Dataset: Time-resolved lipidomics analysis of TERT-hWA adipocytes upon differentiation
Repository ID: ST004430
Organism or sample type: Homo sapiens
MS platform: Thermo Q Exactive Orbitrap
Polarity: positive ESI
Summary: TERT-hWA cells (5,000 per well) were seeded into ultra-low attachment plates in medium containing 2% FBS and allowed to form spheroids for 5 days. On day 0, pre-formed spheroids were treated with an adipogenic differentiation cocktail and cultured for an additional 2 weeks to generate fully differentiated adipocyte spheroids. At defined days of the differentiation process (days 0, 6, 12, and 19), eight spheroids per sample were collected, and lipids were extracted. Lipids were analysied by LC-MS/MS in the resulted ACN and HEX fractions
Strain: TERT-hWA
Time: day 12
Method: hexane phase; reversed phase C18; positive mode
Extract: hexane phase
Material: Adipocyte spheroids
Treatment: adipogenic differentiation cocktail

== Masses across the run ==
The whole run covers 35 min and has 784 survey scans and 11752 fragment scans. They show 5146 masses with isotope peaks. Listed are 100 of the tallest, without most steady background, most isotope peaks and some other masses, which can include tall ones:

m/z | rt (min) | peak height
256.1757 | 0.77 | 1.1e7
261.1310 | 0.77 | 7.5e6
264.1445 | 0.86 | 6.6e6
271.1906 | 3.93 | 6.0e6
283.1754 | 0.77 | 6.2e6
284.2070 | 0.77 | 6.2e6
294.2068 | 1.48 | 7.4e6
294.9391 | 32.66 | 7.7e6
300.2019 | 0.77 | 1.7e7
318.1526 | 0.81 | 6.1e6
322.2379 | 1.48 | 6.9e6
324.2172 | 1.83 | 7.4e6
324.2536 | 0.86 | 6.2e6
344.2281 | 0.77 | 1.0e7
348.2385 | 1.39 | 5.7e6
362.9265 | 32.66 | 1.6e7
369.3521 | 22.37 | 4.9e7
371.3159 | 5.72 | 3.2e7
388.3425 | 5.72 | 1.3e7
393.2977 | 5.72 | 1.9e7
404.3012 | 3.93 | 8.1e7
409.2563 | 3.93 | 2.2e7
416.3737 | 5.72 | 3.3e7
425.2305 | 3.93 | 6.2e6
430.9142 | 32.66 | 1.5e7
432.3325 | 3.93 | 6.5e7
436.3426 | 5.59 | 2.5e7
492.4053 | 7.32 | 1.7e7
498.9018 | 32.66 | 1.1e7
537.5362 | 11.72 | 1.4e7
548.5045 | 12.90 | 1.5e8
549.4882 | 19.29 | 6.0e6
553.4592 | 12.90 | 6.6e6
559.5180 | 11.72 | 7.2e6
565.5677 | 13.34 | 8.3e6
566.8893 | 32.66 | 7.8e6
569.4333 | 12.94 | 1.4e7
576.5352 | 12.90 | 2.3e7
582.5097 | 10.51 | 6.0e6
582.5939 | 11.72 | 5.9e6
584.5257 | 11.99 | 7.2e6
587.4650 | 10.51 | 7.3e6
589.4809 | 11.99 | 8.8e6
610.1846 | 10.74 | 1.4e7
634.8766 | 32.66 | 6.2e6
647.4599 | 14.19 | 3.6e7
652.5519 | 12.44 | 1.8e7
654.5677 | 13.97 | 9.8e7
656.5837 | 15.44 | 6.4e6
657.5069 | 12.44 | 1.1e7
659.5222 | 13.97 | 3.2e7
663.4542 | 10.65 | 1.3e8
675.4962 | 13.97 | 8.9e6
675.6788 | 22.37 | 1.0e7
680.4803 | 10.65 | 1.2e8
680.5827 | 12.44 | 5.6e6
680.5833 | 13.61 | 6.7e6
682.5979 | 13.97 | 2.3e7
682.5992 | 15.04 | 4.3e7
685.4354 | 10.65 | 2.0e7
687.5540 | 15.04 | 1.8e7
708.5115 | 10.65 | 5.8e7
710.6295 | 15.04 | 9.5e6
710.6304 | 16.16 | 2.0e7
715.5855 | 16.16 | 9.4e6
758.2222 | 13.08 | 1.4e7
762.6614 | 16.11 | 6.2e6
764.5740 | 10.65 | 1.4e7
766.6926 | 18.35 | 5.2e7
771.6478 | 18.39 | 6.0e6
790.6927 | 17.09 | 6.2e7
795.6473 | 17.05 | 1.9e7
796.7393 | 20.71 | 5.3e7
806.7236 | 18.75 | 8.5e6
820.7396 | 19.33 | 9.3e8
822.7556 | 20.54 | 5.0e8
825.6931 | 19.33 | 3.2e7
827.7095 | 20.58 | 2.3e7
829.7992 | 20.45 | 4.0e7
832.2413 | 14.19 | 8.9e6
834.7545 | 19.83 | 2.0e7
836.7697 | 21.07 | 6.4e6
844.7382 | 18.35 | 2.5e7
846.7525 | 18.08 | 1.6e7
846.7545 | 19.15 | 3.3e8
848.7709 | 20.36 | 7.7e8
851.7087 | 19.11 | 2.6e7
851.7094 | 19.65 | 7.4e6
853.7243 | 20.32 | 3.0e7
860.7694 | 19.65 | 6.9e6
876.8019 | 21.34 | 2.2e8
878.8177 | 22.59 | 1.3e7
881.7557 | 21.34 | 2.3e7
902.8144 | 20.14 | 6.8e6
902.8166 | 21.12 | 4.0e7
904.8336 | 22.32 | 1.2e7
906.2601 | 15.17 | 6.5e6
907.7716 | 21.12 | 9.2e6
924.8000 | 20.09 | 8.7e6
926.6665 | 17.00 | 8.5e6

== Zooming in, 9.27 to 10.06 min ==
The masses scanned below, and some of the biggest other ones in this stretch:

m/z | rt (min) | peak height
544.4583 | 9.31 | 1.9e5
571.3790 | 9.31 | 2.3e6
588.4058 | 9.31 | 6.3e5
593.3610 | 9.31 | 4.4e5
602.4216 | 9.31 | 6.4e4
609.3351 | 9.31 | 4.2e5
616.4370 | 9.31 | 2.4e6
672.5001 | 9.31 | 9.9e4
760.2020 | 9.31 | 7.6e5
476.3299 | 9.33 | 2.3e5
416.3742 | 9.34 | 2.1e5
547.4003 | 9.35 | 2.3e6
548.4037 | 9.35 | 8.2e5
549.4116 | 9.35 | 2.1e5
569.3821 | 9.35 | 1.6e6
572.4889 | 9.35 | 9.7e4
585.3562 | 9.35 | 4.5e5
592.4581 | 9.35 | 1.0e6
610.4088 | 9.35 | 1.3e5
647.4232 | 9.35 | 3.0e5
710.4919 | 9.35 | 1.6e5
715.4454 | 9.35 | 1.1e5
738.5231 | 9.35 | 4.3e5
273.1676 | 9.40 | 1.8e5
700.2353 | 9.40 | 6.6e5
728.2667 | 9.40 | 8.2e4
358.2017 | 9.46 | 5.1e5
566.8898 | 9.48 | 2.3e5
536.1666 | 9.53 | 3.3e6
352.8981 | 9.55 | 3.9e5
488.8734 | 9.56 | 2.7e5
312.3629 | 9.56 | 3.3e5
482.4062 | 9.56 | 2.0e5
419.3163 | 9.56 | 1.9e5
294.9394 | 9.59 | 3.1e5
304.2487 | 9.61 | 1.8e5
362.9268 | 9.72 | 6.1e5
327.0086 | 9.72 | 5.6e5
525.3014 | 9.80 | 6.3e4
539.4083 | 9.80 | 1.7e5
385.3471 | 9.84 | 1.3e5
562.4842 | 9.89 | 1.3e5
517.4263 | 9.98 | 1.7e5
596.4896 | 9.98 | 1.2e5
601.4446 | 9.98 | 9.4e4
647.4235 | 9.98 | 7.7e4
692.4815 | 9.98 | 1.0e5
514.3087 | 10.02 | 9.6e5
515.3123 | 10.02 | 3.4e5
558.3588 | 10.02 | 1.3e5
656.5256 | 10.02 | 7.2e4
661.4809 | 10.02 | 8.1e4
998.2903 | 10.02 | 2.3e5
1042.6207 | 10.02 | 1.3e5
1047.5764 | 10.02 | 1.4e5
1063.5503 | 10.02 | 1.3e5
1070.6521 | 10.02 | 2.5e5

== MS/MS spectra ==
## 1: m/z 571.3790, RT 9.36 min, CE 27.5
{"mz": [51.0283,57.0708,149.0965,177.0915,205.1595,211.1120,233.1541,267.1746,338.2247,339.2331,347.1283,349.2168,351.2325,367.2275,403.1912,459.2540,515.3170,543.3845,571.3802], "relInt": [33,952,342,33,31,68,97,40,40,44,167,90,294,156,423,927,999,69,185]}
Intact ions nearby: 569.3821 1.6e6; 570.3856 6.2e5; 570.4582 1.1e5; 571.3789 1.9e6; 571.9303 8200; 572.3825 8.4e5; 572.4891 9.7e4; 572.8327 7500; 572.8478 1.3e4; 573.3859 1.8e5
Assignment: Precursor loses C4H8 to 515.3170. Low-mass fragments fit 149.0965 C10H13O+.

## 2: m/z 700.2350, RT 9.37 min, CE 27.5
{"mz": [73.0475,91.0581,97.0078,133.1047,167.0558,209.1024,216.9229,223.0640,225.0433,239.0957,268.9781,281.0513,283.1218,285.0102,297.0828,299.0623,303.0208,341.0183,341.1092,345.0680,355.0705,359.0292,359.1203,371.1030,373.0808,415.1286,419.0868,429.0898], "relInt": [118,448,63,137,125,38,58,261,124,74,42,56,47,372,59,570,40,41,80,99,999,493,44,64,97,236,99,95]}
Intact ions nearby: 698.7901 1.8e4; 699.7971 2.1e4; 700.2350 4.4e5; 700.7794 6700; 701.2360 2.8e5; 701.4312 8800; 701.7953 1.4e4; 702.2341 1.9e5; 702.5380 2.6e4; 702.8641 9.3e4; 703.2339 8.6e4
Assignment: Likely siloxane background ion. Confidence 0.95.

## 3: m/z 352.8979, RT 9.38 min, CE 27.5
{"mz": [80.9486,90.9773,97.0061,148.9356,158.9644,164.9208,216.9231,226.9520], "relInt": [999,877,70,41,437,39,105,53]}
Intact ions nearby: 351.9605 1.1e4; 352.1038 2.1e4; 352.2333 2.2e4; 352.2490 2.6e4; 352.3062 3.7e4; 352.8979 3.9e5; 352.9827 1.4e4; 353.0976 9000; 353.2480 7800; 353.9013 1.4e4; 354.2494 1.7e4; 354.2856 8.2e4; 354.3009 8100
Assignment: Likely inorganic or metal-containing ion. Confidence 0.80.

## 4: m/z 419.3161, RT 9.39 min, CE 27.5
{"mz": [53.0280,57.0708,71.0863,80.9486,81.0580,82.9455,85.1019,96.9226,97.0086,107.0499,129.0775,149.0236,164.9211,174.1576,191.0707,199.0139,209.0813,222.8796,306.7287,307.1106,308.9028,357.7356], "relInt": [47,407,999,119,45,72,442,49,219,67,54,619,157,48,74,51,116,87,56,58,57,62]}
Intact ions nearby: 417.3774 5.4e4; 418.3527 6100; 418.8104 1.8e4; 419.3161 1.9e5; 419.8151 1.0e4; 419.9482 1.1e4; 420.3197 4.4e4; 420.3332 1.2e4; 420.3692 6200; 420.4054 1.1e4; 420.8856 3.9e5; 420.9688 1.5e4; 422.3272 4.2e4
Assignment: Ranked ion formulas (unconfirmed): C26H43O4+ 0.78. Top candidate: [M+H]+ of C26H42O4. Under C26H43O4+: fragment formulas: 209.0813 C11H13O4+, 191.0707 C11H11O3+, 149.0236 C8H5O3+, 107.0499 C7H7O+, 85.1019 C6H13+, 71.0863 C5H11+, 57.0708 C4H9+.

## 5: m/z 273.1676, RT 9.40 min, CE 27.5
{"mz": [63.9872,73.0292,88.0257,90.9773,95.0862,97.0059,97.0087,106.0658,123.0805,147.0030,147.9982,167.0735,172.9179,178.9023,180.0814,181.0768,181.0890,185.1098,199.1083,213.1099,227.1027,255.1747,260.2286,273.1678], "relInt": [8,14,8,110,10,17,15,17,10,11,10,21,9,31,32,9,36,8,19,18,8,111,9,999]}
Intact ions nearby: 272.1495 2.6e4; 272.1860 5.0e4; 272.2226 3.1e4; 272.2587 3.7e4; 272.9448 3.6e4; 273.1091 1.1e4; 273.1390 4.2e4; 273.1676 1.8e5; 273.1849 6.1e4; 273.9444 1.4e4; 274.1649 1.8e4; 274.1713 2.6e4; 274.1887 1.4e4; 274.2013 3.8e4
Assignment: Composition C12H26NaO5+; not identified further. Another ion of the same compound would help confirm this.

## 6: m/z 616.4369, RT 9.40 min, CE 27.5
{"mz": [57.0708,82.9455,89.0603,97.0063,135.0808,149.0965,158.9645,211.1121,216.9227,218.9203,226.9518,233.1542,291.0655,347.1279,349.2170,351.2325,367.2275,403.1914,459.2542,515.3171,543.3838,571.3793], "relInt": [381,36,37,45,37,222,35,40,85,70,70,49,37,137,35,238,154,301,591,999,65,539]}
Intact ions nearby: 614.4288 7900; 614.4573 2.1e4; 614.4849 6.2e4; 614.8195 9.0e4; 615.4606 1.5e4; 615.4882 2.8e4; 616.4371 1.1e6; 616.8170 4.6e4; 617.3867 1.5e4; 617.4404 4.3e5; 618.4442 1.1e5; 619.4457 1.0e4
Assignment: Precursor loses C2H7N to 571.3793. Ranked ion formulas (unconfirmed): C40H58NO4+ 0.73. Under C40H58NO4+: peaks explained: 571.3793 C38H51O4+, 543.3838 C37H51O3+, 515.3171 C34H43O4+, 459.2542 C30H35O4+, 403.1914 C26H27O4+, 367.2275 C24H31O3+, 351.2325 C24H31O2+, 233.1542 C15H21O2+, 211.1121 C15H15O+, 149.0965 C10H13O+, 57.0708 C4H9+.

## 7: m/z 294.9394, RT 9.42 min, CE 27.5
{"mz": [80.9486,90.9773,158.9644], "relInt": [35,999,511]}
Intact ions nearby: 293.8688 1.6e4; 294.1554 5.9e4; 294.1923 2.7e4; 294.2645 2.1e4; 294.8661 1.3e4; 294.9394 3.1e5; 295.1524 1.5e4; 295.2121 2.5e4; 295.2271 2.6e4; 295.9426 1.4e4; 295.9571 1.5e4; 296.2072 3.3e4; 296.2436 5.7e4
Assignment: Likely salt cluster ion. Confidence 0.80.

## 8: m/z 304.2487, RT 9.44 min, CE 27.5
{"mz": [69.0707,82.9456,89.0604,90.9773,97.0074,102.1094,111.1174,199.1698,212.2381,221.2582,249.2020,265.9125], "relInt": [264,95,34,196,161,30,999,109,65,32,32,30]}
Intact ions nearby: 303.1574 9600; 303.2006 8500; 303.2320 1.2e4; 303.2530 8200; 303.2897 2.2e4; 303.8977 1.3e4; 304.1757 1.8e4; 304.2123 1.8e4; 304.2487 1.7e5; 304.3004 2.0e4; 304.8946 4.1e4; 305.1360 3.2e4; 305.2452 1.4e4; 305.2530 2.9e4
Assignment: [M+NH4]+ of C16H30O4; probably 2,2,4-Trimethyl-1,3-pentadienol diisobutyrate, CC(C)C(=O)OCC(C)(C)C(OC(=O)C(C)C)C(C)C or a near isomer. Confidence 0.82. Likely class: Carboxylic acids and derivatives.
Possible structures for C16H30O4 [M+NH4]+ (probability): 2,2,4-Trimethyl-1,3-pentadienol diisobutyrate, CC(C)C(=O)OCC(C)(C)C(OC(=O)C(C)C)C(C)C (0.45) | other (0.55)
Fragment ions: 212.2381: C14H30N+ (loss of C2H4O4) | 199.1698: C12H23O2+ | 111.1174: C8H15+ | 69.0707: C5H9+

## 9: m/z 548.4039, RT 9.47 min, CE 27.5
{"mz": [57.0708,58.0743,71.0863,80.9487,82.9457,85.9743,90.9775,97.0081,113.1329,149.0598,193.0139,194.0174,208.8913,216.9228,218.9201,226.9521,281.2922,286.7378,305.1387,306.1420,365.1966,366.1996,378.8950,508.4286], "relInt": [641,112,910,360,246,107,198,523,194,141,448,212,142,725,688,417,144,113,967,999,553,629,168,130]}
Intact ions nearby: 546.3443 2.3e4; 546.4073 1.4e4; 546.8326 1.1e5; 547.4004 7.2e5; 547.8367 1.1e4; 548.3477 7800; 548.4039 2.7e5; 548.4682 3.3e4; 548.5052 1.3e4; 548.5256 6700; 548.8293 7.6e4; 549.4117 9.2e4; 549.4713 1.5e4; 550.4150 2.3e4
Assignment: Composition C33H55O6+; not identified further. What was isolated is the M+1 isotope of that ion.

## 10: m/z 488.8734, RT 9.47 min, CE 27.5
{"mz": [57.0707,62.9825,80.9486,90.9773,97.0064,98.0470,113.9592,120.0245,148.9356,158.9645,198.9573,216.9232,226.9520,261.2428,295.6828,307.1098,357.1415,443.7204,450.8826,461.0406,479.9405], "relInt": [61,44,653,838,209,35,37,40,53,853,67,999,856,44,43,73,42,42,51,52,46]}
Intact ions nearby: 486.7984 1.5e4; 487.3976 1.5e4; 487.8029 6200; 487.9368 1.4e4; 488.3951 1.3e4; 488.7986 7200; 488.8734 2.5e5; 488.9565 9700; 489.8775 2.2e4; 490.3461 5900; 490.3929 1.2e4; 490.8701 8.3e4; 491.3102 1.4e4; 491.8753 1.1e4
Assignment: Likely inorganic or metal-containing ion. Confidence 0.80.

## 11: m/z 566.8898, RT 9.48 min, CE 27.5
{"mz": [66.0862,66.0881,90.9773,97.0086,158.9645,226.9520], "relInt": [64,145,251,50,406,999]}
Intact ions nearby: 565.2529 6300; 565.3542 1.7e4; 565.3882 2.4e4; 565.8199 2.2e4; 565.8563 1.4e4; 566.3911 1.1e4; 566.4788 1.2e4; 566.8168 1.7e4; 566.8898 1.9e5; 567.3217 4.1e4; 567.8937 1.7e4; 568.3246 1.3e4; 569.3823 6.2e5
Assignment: Likely salt cluster ion. Confidence 0.80.

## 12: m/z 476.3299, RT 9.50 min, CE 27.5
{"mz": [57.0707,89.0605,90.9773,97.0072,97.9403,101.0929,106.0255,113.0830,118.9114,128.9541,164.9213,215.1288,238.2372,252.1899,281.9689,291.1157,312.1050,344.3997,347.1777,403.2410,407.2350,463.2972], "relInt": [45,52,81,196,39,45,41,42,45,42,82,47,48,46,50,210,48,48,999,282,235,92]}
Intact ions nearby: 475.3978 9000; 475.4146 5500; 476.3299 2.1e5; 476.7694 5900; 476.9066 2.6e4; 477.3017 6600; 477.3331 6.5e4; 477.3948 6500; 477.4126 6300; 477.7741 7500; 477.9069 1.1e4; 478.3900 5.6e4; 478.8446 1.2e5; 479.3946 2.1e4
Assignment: Low-mass fragments fit 89.0605 C4H9O2+.

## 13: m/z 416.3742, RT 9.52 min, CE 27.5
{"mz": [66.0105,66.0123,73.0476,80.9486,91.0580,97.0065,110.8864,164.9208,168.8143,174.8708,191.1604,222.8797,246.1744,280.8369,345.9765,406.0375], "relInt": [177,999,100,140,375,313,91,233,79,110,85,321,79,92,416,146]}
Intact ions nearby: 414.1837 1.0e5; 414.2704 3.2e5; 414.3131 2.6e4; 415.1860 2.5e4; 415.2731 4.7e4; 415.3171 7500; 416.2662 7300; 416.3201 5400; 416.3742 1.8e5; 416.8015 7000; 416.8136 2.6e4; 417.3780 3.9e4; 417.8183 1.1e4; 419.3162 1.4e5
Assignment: Tentative composition C24H50NO4+. A better scan would help confirm this. Some main peaks are unassigned, so the spectrum may be mixed.

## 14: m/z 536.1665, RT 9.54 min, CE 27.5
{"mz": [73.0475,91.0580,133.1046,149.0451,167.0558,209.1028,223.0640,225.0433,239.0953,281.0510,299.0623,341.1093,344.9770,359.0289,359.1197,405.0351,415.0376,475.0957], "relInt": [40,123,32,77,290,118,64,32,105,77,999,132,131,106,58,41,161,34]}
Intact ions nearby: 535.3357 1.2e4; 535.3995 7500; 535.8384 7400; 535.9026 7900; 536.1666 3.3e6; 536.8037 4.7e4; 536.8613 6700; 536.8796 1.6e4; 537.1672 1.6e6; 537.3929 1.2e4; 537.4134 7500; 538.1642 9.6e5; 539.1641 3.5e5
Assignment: Likely siloxane background ion. Confidence 0.95.

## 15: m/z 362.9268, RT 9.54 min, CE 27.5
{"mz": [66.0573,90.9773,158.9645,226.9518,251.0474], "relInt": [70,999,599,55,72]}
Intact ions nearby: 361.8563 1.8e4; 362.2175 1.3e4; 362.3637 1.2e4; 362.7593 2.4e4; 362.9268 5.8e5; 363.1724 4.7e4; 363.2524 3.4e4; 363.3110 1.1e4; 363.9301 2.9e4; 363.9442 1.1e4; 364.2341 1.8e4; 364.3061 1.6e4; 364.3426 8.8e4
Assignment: Likely salt cluster ion. Confidence 0.94.

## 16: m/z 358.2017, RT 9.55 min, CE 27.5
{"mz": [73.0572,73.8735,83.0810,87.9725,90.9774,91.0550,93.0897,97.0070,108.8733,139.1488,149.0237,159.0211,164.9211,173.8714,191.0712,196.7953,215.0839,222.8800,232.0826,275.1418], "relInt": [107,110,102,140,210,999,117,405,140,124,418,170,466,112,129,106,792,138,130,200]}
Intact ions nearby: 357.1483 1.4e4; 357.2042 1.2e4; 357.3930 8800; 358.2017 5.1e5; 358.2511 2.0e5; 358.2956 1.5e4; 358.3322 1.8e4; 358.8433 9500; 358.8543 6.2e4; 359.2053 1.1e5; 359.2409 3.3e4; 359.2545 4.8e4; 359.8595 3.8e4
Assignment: Tentative composition C21H28NO4+. The call may need more than this one scan. Some main peaks are unassigned, so the spectrum may be mixed.

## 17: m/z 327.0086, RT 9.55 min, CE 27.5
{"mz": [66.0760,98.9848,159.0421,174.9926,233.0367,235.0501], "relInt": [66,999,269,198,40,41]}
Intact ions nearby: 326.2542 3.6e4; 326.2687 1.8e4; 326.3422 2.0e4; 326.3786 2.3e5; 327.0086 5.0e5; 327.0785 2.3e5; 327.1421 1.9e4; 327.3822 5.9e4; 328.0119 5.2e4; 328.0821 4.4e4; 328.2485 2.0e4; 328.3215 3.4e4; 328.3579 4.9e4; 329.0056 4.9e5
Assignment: Tentative composition C9H19Cl3O4P+.

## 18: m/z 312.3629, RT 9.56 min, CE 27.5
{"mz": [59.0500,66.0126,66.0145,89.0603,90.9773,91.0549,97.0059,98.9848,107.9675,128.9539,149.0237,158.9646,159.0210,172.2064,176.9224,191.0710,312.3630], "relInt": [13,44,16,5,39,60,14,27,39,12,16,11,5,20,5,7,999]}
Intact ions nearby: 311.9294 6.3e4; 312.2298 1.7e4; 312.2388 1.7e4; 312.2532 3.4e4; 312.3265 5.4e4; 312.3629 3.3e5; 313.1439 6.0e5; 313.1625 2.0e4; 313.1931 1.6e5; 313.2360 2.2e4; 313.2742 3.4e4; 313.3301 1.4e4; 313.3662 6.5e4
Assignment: Low-mass fragments fit 172.2064 C11H26N+, 91.0549 C7H7+, 89.0603 C4H9O2+, 59.0500 C3H7O+.

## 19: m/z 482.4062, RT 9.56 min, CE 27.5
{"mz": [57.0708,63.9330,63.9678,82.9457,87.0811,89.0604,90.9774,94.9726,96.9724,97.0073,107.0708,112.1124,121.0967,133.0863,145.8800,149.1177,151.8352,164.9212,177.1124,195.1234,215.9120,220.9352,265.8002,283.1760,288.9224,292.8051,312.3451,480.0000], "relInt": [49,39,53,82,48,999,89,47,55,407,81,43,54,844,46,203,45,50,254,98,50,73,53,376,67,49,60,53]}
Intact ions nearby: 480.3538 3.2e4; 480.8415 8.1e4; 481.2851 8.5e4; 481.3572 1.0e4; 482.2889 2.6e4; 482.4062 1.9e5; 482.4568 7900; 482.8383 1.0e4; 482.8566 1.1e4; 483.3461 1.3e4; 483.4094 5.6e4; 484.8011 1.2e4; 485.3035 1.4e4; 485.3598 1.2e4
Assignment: Ion C25H56NO7+, likely [M+NH4]+ of C25H52O7; structure open. Confidence 0.88. Likely class: Organooxygen compounds.
Possible structures for C25H52O7 [M+NH4]+ (probability): CCCCCCCCCCCCCOCCOCCOCCOCCOCCOCCO (0.27) | CCCCCCCCCCCC(C)OCCOCCOCCOCCOCCOCCO (in silico) (0.08) | other (0.65)
Fragment ions: 283.1760: C12H27O7+ | 195.1234: C8H19O5+ | 149.1177: C7H17O3+ | 107.0708: C4H11O3+ | 87.0811: C5H11O+ | 57.0708: C4H9+

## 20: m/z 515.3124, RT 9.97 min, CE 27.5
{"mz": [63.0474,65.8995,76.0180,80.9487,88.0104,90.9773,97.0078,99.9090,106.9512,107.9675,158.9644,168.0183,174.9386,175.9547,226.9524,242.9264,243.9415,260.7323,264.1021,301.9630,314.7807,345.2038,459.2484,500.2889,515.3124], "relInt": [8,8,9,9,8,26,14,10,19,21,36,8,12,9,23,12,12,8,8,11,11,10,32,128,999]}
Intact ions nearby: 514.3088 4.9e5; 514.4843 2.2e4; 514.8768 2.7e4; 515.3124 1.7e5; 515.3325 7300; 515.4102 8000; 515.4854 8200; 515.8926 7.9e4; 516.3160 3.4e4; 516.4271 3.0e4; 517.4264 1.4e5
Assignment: Not annotated.

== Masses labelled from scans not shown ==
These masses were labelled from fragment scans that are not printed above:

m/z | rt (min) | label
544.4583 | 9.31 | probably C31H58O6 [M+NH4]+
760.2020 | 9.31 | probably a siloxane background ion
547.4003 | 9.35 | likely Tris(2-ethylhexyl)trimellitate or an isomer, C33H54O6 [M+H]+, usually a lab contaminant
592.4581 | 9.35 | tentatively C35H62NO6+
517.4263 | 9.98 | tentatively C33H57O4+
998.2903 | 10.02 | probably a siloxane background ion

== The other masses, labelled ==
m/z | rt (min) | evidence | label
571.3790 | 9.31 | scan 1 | unknown
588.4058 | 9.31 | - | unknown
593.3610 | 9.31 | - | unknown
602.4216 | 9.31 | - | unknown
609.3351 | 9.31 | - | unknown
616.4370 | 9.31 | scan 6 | unknown
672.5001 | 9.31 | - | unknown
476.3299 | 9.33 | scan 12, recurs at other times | unknown (perhaps background, or a peak's tail)
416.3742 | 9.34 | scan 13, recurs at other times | tentatively C24H50NO4+ (the spectrum may be mixed) (perhaps background, or a peak's tail)
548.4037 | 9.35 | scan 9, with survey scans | probably an isotope peak of 547.4003
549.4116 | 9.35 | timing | probably [M+Na]+ of the molecule that gives 544.4583 (C31H58O6)
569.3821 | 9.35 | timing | probably [M+Na]+ of the molecule that gives 547.4003 (likely Tris(2-ethylhexyl)trimellitate or an isomer), usually a lab contaminant
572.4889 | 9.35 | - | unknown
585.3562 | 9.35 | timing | probably [M+K]+ of the molecule that gives 547.4003 (likely Tris(2-ethylhexyl)trimellitate or an isomer), usually a lab contaminant
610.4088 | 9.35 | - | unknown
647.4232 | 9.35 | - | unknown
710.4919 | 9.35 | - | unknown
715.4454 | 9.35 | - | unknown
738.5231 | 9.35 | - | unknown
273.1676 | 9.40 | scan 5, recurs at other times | probably C12H26NaO5+ (perhaps background, or a peak's tail)
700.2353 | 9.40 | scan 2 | probably a siloxane background ion
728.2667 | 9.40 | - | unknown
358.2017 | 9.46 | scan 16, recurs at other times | tentatively C21H28NO4+ (the spectrum may be mixed) (perhaps background, or a peak's tail)
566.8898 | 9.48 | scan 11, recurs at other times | probably a salt cluster ion (perhaps background, or a peak's tail)
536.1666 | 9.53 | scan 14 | probably a siloxane background ion
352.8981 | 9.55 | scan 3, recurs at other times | probably an inorganic or metal-containing ion (perhaps background, or a peak's tail)
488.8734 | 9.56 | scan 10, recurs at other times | probably an inorganic or metal-containing ion (perhaps background, or a peak's tail)
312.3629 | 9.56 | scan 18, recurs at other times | unknown (perhaps background, or a peak's tail)
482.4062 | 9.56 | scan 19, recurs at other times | probably C25H52O7 [M+NH4]+ (perhaps background, or a peak's tail)
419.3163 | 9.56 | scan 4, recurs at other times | unknown (perhaps background, or a peak's tail)
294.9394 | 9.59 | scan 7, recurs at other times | probably a salt cluster ion (perhaps background, or a peak's tail)
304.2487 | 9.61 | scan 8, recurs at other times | likely 2,2,4-Trimethyl-1,3-pentadienol diisobutyrate or an isomer, C16H30O4 [M+NH4]+, usually a lab contaminant (perhaps background, or a peak's tail)
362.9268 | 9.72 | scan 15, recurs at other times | probably a salt cluster ion (perhaps background, or a peak's tail)
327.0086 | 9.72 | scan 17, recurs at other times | tentatively C9H19Cl3O4P+ (perhaps background, or a peak's tail)
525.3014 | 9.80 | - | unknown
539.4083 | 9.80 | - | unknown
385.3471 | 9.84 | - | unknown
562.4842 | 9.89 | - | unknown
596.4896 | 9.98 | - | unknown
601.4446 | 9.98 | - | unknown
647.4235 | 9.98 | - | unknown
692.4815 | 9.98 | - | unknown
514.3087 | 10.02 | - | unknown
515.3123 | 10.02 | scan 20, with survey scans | probably an isotope peak of 514.3087
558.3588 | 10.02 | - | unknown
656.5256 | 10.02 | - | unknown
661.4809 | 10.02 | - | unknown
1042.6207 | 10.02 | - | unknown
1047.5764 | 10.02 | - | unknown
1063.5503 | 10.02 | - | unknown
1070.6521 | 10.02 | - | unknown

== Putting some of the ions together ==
- At 9.31 min, 2 masses probably come from one molecule, C31H58O6: 544.4583 [M+NH4]+ and 549.4116 [M+Na]+.
- At 9.35 min, 3 masses probably come from one molecule, likely Tris(2-ethylhexyl)trimellitate or an isomer (C33H54O6), usually a lab contaminant: 547.4003 [M+H]+, 569.3821 [M+Na]+ and 585.3562 [M+K]+.